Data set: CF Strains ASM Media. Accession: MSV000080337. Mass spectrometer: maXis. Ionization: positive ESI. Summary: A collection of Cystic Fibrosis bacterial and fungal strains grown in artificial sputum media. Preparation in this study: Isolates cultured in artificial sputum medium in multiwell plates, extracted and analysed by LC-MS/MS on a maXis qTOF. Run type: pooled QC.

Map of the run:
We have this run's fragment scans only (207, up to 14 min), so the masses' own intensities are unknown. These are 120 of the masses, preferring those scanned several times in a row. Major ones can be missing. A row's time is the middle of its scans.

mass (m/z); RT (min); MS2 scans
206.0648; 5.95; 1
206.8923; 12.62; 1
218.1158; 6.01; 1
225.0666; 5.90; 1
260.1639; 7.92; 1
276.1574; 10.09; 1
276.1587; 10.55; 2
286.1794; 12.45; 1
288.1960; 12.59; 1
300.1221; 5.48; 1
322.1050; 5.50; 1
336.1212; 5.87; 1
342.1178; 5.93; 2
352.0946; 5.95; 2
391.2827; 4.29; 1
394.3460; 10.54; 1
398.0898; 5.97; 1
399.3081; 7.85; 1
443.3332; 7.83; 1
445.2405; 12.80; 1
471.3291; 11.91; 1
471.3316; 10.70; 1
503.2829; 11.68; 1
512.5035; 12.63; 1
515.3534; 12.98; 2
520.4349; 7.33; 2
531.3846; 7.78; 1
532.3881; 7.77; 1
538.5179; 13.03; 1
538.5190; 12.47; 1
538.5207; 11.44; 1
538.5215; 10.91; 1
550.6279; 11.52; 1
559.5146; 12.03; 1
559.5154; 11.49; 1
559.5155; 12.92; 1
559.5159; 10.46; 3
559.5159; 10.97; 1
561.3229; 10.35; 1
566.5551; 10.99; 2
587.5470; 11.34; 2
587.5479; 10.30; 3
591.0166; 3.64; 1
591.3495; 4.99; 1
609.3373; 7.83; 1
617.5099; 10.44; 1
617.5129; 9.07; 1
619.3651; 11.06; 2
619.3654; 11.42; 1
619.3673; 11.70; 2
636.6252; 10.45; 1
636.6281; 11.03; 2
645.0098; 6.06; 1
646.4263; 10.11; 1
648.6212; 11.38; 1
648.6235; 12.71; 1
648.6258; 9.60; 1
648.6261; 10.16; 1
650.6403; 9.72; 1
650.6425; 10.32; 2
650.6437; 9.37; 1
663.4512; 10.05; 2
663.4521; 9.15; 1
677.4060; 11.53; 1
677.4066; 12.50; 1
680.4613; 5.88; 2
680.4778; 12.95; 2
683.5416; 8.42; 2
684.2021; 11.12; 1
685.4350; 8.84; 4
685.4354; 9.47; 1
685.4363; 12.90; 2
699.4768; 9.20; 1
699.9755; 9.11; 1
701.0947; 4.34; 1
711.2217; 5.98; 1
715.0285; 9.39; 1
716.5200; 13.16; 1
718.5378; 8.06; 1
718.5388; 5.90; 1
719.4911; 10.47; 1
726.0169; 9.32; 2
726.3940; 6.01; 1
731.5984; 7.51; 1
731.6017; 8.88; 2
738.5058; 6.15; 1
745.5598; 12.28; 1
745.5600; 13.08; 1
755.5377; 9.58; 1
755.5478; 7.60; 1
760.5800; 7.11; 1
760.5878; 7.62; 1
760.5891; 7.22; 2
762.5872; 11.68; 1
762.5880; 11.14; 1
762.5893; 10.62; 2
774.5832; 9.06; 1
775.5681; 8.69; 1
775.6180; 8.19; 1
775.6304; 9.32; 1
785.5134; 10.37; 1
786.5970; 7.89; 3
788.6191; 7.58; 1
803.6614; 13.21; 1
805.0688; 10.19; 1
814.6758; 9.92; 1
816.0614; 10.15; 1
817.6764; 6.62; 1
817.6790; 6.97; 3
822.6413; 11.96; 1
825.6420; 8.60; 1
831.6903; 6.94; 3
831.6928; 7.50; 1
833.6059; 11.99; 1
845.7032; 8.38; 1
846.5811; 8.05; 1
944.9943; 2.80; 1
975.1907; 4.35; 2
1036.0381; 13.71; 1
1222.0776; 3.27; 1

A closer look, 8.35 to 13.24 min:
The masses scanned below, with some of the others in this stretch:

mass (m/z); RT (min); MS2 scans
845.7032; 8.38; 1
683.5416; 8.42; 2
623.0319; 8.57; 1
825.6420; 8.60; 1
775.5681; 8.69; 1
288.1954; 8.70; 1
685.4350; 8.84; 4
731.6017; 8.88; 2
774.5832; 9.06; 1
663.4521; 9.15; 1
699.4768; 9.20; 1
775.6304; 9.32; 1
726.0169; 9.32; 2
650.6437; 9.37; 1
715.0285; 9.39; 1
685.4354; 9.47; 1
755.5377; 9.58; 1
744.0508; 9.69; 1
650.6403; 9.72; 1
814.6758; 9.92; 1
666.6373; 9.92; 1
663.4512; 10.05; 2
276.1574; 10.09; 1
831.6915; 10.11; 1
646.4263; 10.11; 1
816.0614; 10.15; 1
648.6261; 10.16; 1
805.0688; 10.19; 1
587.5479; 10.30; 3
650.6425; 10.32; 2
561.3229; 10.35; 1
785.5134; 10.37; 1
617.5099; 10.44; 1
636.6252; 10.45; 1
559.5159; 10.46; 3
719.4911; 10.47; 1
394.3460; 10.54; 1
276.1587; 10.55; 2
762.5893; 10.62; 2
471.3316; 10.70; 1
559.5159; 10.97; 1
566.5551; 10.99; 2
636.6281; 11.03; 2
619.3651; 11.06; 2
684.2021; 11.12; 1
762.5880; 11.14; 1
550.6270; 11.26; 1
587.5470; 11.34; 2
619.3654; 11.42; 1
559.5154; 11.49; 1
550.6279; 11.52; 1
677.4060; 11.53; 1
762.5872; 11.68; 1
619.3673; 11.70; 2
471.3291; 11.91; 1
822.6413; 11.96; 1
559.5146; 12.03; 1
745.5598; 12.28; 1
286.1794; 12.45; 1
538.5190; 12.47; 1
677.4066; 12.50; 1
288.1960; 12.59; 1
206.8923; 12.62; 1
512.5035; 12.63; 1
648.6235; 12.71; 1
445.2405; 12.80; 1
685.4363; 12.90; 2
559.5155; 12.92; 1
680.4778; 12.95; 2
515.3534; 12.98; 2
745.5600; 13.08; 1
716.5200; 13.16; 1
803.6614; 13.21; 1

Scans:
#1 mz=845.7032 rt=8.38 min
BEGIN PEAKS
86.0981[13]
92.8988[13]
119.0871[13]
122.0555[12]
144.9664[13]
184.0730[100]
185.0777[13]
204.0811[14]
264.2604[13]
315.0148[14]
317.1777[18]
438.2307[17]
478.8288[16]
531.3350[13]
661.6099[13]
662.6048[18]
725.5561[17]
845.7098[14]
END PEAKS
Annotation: Ion formula probably C48H98N2O7P+. This scan alone may not settle the call.

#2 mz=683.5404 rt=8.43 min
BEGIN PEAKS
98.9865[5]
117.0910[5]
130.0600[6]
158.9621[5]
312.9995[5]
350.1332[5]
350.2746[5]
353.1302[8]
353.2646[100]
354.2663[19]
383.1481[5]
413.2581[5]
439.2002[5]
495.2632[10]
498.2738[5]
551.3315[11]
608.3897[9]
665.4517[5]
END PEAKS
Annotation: Composition C38H76NaO8+; not identified further. This scan alone may not settle the call.
Annotated peaks: m/z 353.2646 C19H38NaO4+; m/z 117.0910 C6H13O2+

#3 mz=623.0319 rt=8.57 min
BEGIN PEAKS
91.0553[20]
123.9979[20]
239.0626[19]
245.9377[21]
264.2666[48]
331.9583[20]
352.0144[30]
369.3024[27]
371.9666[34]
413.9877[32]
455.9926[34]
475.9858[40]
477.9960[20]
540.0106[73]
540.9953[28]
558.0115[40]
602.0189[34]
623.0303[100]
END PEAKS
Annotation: Small ions: 91.0553 C7H7+. Commonly read as 91.0553 (benzyl or tropylium), though other structures fit.

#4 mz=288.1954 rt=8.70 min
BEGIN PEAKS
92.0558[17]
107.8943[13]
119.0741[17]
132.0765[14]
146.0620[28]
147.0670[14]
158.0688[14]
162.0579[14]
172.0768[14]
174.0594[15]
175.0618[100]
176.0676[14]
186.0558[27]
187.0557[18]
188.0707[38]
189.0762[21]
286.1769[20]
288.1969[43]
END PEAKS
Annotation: Composition C18H26NO2+; not identified further. Some main peaks are unassigned, so the spectrum may be mixed.

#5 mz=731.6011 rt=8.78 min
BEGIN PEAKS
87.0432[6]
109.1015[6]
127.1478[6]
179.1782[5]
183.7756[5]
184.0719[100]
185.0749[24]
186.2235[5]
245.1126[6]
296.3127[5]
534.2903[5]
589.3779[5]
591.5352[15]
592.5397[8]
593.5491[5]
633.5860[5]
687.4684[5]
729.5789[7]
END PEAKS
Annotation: Ion formula probably C41H84N2O6P+.
Annotated peaks: m/z 592.5397 C34H75NO4P+ (C7H9NO2 lost); m/z 184.0719 C5H15NO4P+; m/z 179.1782 C13H23+; m/z 127.1478 C9H19+; m/z 109.1015 C8H13+; m/z 87.0432 C4H7O2+

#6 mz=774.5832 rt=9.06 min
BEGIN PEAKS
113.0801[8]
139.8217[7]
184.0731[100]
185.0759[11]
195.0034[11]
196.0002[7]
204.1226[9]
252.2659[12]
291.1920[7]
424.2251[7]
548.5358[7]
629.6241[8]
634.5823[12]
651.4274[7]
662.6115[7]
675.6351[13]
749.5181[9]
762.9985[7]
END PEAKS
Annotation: Ion formula probably C42H82N2O8P+. What was isolated is the M+1 isotope of that ion.

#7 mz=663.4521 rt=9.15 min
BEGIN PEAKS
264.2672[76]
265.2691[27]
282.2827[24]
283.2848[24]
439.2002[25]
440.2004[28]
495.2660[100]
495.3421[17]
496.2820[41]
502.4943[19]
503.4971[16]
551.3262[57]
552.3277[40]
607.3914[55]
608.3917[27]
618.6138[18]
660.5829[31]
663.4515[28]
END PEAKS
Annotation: Tentatively Tris(2,4-di-tert-butylphenyl)phosphate, CC(C)(C)c1ccc(OP(=O)(Oc2ccc(C(C)(C)C)cc2C(C)(C)C)Oc2ccc(C(C)(C)C)cc2C(C)(C)C)c(C(C)(C)C)c1 or a related isomer (C42H63O4P, [M+H]+). Some main peaks are unassigned, so the spectrum may be mixed.

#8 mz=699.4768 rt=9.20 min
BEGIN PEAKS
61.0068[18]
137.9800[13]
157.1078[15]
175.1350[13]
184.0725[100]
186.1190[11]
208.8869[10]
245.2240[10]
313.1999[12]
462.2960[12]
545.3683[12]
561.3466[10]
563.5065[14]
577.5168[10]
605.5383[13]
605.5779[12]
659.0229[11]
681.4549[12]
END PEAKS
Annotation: Ion formula probably C37H68N2O8P+.
Annotated peaks: m/z 681.4549 C37H66N2O7P+ (H2O lost); m/z 545.3683 C28H54N2O6P+ (C9H14O2 lost); m/z 462.2960 C23H45NO6P+; m/z 313.1999 C17H29O5+; m/z 245.2240 C13H29N2O2+; m/z 184.0725 C5H15NO4P+

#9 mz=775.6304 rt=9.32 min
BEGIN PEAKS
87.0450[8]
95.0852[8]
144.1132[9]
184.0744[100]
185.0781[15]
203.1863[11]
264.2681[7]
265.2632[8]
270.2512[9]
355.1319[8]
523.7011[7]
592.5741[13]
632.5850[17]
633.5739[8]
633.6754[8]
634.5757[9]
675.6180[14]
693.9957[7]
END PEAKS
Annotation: Tentatively the lipid SM 38:1;O3 (C43H87N2O7P, [M+H]+).
Annotated peaks: m/z 634.5757 C40H76NO4+; m/z 265.2632 C17H33N2+; m/z 264.2681 C18H34N+; m/z 95.0852 C7H11+; m/z 87.0450 C4H7O2+

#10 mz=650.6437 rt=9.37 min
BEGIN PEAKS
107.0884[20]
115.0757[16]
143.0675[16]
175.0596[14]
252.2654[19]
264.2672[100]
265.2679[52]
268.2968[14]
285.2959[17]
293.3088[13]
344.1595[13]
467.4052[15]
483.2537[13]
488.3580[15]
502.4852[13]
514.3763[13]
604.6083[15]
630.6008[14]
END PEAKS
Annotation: Tentatively the lipid Cer 42:1;O2 (C42H83NO3, [M+H]+). Some main peaks are unassigned, so the spectrum may be mixed.

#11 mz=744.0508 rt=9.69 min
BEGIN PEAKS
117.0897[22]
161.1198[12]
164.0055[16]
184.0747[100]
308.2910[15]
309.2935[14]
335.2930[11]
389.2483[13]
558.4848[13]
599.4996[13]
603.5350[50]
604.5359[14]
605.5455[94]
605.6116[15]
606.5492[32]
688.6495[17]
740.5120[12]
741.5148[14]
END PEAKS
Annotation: No confident match or formula.

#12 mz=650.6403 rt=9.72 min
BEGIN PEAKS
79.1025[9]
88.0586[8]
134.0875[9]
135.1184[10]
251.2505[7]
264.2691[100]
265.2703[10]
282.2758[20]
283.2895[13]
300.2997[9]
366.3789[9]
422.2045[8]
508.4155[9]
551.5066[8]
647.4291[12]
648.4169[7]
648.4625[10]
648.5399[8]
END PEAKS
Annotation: Likely the lipid Cer 42:1;O2 (C42H83NO3, [M+H]+).
Annotated peaks: m/z 264.2691 C18H34N+

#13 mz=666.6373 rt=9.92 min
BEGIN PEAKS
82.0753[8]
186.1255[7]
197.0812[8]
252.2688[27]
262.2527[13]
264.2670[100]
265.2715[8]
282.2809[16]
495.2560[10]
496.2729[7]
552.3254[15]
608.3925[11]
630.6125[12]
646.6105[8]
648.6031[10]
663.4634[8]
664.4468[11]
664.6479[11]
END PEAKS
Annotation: Likely the lipid Cer 42:1;O3 (C42H83NO4, [M+H]+).
Annotated peaks: m/z 282.2809 C18H36NO+; m/z 264.2670 C18H34N+; m/z 262.2527 C18H32N+; m/z 252.2688 C17H34N+

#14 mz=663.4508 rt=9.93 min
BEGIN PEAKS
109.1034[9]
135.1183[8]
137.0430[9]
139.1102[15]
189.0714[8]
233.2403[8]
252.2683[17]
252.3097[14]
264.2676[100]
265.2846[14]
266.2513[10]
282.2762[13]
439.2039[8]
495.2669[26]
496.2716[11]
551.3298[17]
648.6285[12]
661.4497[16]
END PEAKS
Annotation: Composition C42H64O4P+; not identified further. This scan alone may not settle the call. Some main peaks are unassigned, so the spectrum may be mixed.

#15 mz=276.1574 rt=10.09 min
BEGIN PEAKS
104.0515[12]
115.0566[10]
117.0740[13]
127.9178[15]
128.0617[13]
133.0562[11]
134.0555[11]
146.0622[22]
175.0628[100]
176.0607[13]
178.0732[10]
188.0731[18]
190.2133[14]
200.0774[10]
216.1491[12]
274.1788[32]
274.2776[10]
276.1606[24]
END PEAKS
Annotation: Composition C16H22NO3+; not identified further. This scan alone may not settle the call. Some main peaks are unassigned, so the spectrum may be mixed.

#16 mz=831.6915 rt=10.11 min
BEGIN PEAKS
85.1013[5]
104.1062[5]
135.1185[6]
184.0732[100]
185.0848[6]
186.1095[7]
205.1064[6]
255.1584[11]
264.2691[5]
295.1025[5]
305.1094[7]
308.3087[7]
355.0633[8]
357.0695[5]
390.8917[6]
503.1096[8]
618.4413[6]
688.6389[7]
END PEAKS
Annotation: Ion formula probably C47H96N2O7P+. This scan alone may not settle the call.
Annotated peaks: m/z 688.6389 C41H87NO4P+ (C6H9NO3 lost); m/z 264.2691 C18H34N+; m/z 255.1584 C14H23O4+; m/z 184.0732 C5H15NO4P+; m/z 104.1062 C5H14NO+; m/z 85.1013 C6H13+

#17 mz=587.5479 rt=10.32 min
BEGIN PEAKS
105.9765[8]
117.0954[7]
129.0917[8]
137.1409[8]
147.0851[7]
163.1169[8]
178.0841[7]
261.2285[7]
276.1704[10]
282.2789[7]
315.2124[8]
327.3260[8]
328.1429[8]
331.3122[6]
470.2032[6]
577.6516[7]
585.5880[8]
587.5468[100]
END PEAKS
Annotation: Composition C36H72N2NaO2+; not identified further. Another ion of the same compound would help confirm this.

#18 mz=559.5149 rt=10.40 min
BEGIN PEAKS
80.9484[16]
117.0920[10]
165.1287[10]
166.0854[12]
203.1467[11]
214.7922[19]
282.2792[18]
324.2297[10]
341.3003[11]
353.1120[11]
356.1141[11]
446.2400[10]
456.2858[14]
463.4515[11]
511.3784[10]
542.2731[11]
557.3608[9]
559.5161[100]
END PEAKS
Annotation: Ion formula probably C34H68N2NaO2+. Another ion of the same compound would help confirm this.

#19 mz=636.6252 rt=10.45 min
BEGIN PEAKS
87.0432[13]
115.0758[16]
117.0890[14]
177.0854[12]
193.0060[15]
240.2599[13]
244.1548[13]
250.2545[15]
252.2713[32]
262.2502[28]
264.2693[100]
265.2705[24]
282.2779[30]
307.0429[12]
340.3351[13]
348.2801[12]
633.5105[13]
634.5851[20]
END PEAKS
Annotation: Likely the lipid Cer 41:1;O2 (C41H81NO3, [M+H]+). Some main peaks are unassigned, so the spectrum may be mixed.

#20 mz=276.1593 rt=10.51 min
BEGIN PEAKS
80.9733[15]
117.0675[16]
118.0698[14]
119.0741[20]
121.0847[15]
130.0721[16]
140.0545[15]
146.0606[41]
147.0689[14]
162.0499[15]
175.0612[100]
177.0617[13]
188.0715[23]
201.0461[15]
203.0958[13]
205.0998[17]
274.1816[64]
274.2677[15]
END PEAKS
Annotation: Likely formula C16H21NO3 ([M+H]+, ion C16H22NO3+). Some main peaks are unassigned, so the spectrum may be mixed.

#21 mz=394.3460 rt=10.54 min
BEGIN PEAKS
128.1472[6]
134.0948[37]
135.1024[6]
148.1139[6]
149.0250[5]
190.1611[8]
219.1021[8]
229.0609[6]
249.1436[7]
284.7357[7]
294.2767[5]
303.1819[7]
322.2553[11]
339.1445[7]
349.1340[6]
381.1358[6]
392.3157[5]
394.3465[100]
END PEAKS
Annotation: Ion formula probably C28H44N+.

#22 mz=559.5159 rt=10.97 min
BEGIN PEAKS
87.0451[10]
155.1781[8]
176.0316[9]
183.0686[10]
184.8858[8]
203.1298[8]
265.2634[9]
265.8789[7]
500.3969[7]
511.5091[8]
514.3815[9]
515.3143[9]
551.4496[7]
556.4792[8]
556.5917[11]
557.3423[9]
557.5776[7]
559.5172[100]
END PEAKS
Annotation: Ion formula probably C34H68N2NaO2+. Another ion of the same compound would help confirm this.

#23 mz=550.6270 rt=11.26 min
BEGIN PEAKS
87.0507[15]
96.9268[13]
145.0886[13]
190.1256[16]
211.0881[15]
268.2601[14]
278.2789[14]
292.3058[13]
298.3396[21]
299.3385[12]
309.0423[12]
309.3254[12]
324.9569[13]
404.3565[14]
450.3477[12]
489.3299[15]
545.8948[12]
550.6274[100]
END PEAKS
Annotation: Ion formula probably C38H80N+. This scan alone may not settle the call. Some main peaks are unassigned, so the spectrum may be mixed.

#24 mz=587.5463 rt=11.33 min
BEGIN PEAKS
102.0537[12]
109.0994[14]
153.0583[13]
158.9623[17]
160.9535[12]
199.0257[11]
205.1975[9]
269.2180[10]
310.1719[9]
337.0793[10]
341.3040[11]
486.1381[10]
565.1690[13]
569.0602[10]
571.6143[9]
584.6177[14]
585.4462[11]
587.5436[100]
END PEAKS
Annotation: Ion formula probably C36H72N2NaO2+. Another ion of the same compound would help confirm this.

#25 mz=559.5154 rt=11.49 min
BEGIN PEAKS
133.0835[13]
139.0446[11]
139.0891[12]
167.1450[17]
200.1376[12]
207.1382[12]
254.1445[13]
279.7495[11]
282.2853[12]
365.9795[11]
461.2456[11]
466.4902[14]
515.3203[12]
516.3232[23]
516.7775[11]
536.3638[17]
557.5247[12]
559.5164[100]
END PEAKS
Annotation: Ion formula probably C34H68N2NaO2+. Another ion of the same compound would help confirm this. Some main peaks are unassigned, so the spectrum may be mixed.

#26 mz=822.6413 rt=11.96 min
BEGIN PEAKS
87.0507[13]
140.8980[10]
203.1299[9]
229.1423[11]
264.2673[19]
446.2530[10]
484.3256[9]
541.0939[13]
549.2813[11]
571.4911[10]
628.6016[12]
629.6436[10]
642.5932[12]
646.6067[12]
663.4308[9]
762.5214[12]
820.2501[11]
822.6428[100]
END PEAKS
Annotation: Ion formula probably C46H89NNaO9+. Another ion of the same compound would help confirm this.

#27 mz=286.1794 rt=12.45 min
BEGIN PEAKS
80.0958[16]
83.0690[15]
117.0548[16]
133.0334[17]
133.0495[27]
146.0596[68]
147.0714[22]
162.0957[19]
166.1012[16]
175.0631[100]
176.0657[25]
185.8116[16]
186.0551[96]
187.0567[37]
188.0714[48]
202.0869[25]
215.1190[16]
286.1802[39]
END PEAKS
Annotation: Likely formula C18H23NO2 ([M+H]+, ion C18H24NO2+).

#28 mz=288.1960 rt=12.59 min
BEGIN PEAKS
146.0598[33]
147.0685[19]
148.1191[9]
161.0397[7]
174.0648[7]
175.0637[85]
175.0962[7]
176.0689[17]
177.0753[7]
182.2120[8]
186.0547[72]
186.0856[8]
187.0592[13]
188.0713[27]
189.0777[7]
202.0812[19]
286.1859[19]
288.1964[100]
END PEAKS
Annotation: Composition C18H26NO2+; not identified further. This scan alone may not settle the call.
Annotated peaks: m/z 288.1964 C18H26NO2+ (precursor); m/z 188.0713 C11H10NO2+ (C7H16 lost); m/z 146.0598 C9H8NO+ (C9H18O lost)

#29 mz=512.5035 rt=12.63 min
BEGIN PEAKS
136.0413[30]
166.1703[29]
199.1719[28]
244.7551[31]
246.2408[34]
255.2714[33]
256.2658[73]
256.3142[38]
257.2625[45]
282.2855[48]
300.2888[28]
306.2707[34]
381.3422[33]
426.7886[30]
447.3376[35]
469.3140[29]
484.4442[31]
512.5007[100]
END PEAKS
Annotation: Ion formula probably C32H66NO3+. Some main peaks are unassigned, so the spectrum may be mixed.

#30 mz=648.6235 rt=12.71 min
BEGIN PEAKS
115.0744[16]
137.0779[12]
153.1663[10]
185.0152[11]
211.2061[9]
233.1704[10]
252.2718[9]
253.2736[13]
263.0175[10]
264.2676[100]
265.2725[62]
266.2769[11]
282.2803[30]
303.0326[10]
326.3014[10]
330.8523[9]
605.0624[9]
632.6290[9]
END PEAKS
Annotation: Tentatively the lipid Cer 42:2;O2 (C42H81NO3, [M+H]+). This scan alone may not settle the call.
Annotated peaks: m/z 282.2803 C18H36NO+; m/z 264.2676 C18H34N+; m/z 211.2061 C14H27O+; m/z 115.0744 C6H11O2+

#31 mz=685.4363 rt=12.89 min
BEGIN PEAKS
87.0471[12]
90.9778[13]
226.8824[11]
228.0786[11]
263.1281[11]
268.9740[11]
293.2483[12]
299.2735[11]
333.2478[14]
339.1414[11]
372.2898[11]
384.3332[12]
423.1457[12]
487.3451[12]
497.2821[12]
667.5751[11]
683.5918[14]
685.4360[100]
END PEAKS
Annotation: Ion formula probably C42H63NaO4P+. Another ion of the same compound would help confirm this.

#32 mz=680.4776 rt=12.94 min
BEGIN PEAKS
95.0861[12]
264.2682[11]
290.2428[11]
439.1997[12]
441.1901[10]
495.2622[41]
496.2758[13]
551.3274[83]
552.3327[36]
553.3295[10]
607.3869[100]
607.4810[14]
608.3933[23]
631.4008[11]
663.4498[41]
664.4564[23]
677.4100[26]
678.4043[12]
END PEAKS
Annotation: Tentatively Tris(2,4-di-tert-butylphenyl)phosphate, CC(C)(C)c1ccc(OP(=O)(Oc2ccc(C(C)(C)C)cc2C(C)(C)C)Oc2ccc(C(C)(C)C)cc2C(C)(C)C)c(C(C)(C)C)c1 or a related isomer (C42H63O4P, [M+NH4]+).
Possible structures for C42H63O4P [M+NH4]+ (probability): Tris(2,4-di-tert-butylphenyl)phosphate, CC(C)(C)c1ccc(OP(=O)(Oc2ccc(C(C)(C)C)cc2C(C)(C)C)Oc2ccc(C(C)(C)C)cc2C(C)(C)C)c(C(C)(C)C)c1 (0.43); none of these (0.57)
Annotated peaks: m/z 663.4498 C42H64O4P+ (NH3 lost); m/z 607.3869 C38H56O4P+ (C4H11N lost); m/z 551.3274 C34H48O4P+ (C8H19N lost); m/z 495.2622 C30H40O4P+ (C12H27N lost); m/z 439.1997 C26H32O4P+; m/z 264.2682 C18H34N+; m/z 95.0861 C7H11+

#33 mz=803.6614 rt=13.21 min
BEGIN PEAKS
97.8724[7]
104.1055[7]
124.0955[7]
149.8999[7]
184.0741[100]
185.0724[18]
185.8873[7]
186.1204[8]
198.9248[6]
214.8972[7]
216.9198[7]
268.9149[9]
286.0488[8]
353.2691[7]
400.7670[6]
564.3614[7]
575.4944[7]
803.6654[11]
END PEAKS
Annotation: Likely formula C45H91N2O7P ([M+H]+, ion C45H92N2O7P+).
Annotated peaks: m/z 803.6654 C45H92N2O7P+ (precursor); m/z 575.4944 C32H68N2O4P+; m/z 184.0741 C5H15NO4P+

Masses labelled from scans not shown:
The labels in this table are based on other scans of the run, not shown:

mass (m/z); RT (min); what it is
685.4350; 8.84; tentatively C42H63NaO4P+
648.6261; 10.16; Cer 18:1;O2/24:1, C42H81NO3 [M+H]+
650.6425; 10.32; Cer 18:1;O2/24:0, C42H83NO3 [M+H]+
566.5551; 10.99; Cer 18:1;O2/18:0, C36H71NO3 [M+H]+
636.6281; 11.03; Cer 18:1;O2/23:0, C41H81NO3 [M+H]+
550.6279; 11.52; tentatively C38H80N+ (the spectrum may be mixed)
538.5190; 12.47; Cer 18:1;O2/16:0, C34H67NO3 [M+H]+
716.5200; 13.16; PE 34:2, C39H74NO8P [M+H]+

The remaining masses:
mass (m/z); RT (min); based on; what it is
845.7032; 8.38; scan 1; tentatively C48H98N2O7P+
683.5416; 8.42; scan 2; probably C38H76NaO8+
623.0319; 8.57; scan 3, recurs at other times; unknown (perhaps background, or a peak's tail)
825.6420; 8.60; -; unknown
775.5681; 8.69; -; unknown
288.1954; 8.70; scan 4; probably C18H26NO2+ (the spectrum may be mixed)
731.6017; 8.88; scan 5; tentatively C41H84N2O6P+
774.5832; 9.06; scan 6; perhaps an isotope peak of C42H82N2O8P+
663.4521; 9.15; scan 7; tentatively Tris(2,4-di-tert-butylphenyl)phosphate or an isomer, C42H63O4P [M+H]+ (the spectrum may be mixed), usually a lab contaminant
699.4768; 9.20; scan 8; tentatively C37H68N2O8P+
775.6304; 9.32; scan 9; tentatively SM 38:1;O3, C43H87N2O7P [M+H]+
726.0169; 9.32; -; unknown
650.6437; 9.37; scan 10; tentatively Cer 42:1;O2, C42H83NO3 [M+H]+ (the spectrum may be mixed)
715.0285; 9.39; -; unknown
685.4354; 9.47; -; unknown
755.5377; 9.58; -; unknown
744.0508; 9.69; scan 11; unknown
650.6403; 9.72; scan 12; likely Cer 42:1;O2, C42H83NO3 [M+H]+
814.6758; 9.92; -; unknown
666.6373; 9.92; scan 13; likely Cer 42:1;O3, C42H83NO4 [M+H]+
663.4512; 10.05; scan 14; probably C42H64O4P+ (the spectrum may be mixed)
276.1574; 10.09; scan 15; probably C16H22NO3+ (the spectrum may be mixed)
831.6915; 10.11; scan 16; tentatively C47H96N2O7P+
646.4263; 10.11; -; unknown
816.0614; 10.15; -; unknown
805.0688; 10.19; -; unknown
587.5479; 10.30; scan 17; probably C36H72N2NaO2+
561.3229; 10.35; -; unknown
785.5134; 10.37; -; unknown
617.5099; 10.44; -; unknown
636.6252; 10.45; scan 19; likely Cer 41:1;O2, C41H81NO3 [M+H]+ (the spectrum may be mixed)
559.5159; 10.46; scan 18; tentatively C34H68N2NaO2+
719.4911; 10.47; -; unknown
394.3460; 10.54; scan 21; tentatively C28H44N+
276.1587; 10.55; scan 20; probably C16H21NO3 [M+H]+ (the spectrum may be mixed)
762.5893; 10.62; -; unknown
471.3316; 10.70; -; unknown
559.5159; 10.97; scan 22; tentatively C34H68N2NaO2+
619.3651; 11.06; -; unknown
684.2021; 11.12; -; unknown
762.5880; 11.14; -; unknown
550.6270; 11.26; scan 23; tentatively C38H80N+ (the spectrum may be mixed)
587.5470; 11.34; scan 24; tentatively C36H72N2NaO2+
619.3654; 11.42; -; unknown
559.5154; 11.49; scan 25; tentatively C34H68N2NaO2+ (the spectrum may be mixed)
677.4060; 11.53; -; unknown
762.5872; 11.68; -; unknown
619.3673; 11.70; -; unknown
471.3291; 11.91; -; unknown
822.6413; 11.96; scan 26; tentatively C46H89NNaO9+
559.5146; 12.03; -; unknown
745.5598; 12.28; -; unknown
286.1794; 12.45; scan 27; probably C18H23NO2 [M+H]+
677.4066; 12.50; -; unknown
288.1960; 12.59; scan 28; probably C18H26NO2+
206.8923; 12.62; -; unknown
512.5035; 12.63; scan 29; tentatively C32H66NO3+ (the spectrum may be mixed)
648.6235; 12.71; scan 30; tentatively Cer 42:2;O2, C42H81NO3 [M+H]+
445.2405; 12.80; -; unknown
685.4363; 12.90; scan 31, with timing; probably [M+Na]+ of the molecule that gives 680.4778 (tentatively Tris(2,4-di-tert-butylphenyl)phosphate or an isomer), usually a lab contaminant
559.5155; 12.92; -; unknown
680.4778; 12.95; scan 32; tentatively Tris(2,4-di-tert-butylphenyl)phosphate or an isomer, C42H63O4P [M+NH4]+, usually a lab contaminant
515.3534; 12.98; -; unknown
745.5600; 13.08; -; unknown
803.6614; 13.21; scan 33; probably C45H91N2O7P [M+H]+

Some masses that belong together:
- At 12.95 min, 2 masses probably come from one molecule, tentatively Tris(2,4-di-tert-butylphenyl)phosphate or an isomer (C42H63O4P), usually a lab contaminant: 680.4778 [M+NH4]+ and 685.4363 [M+Na]+.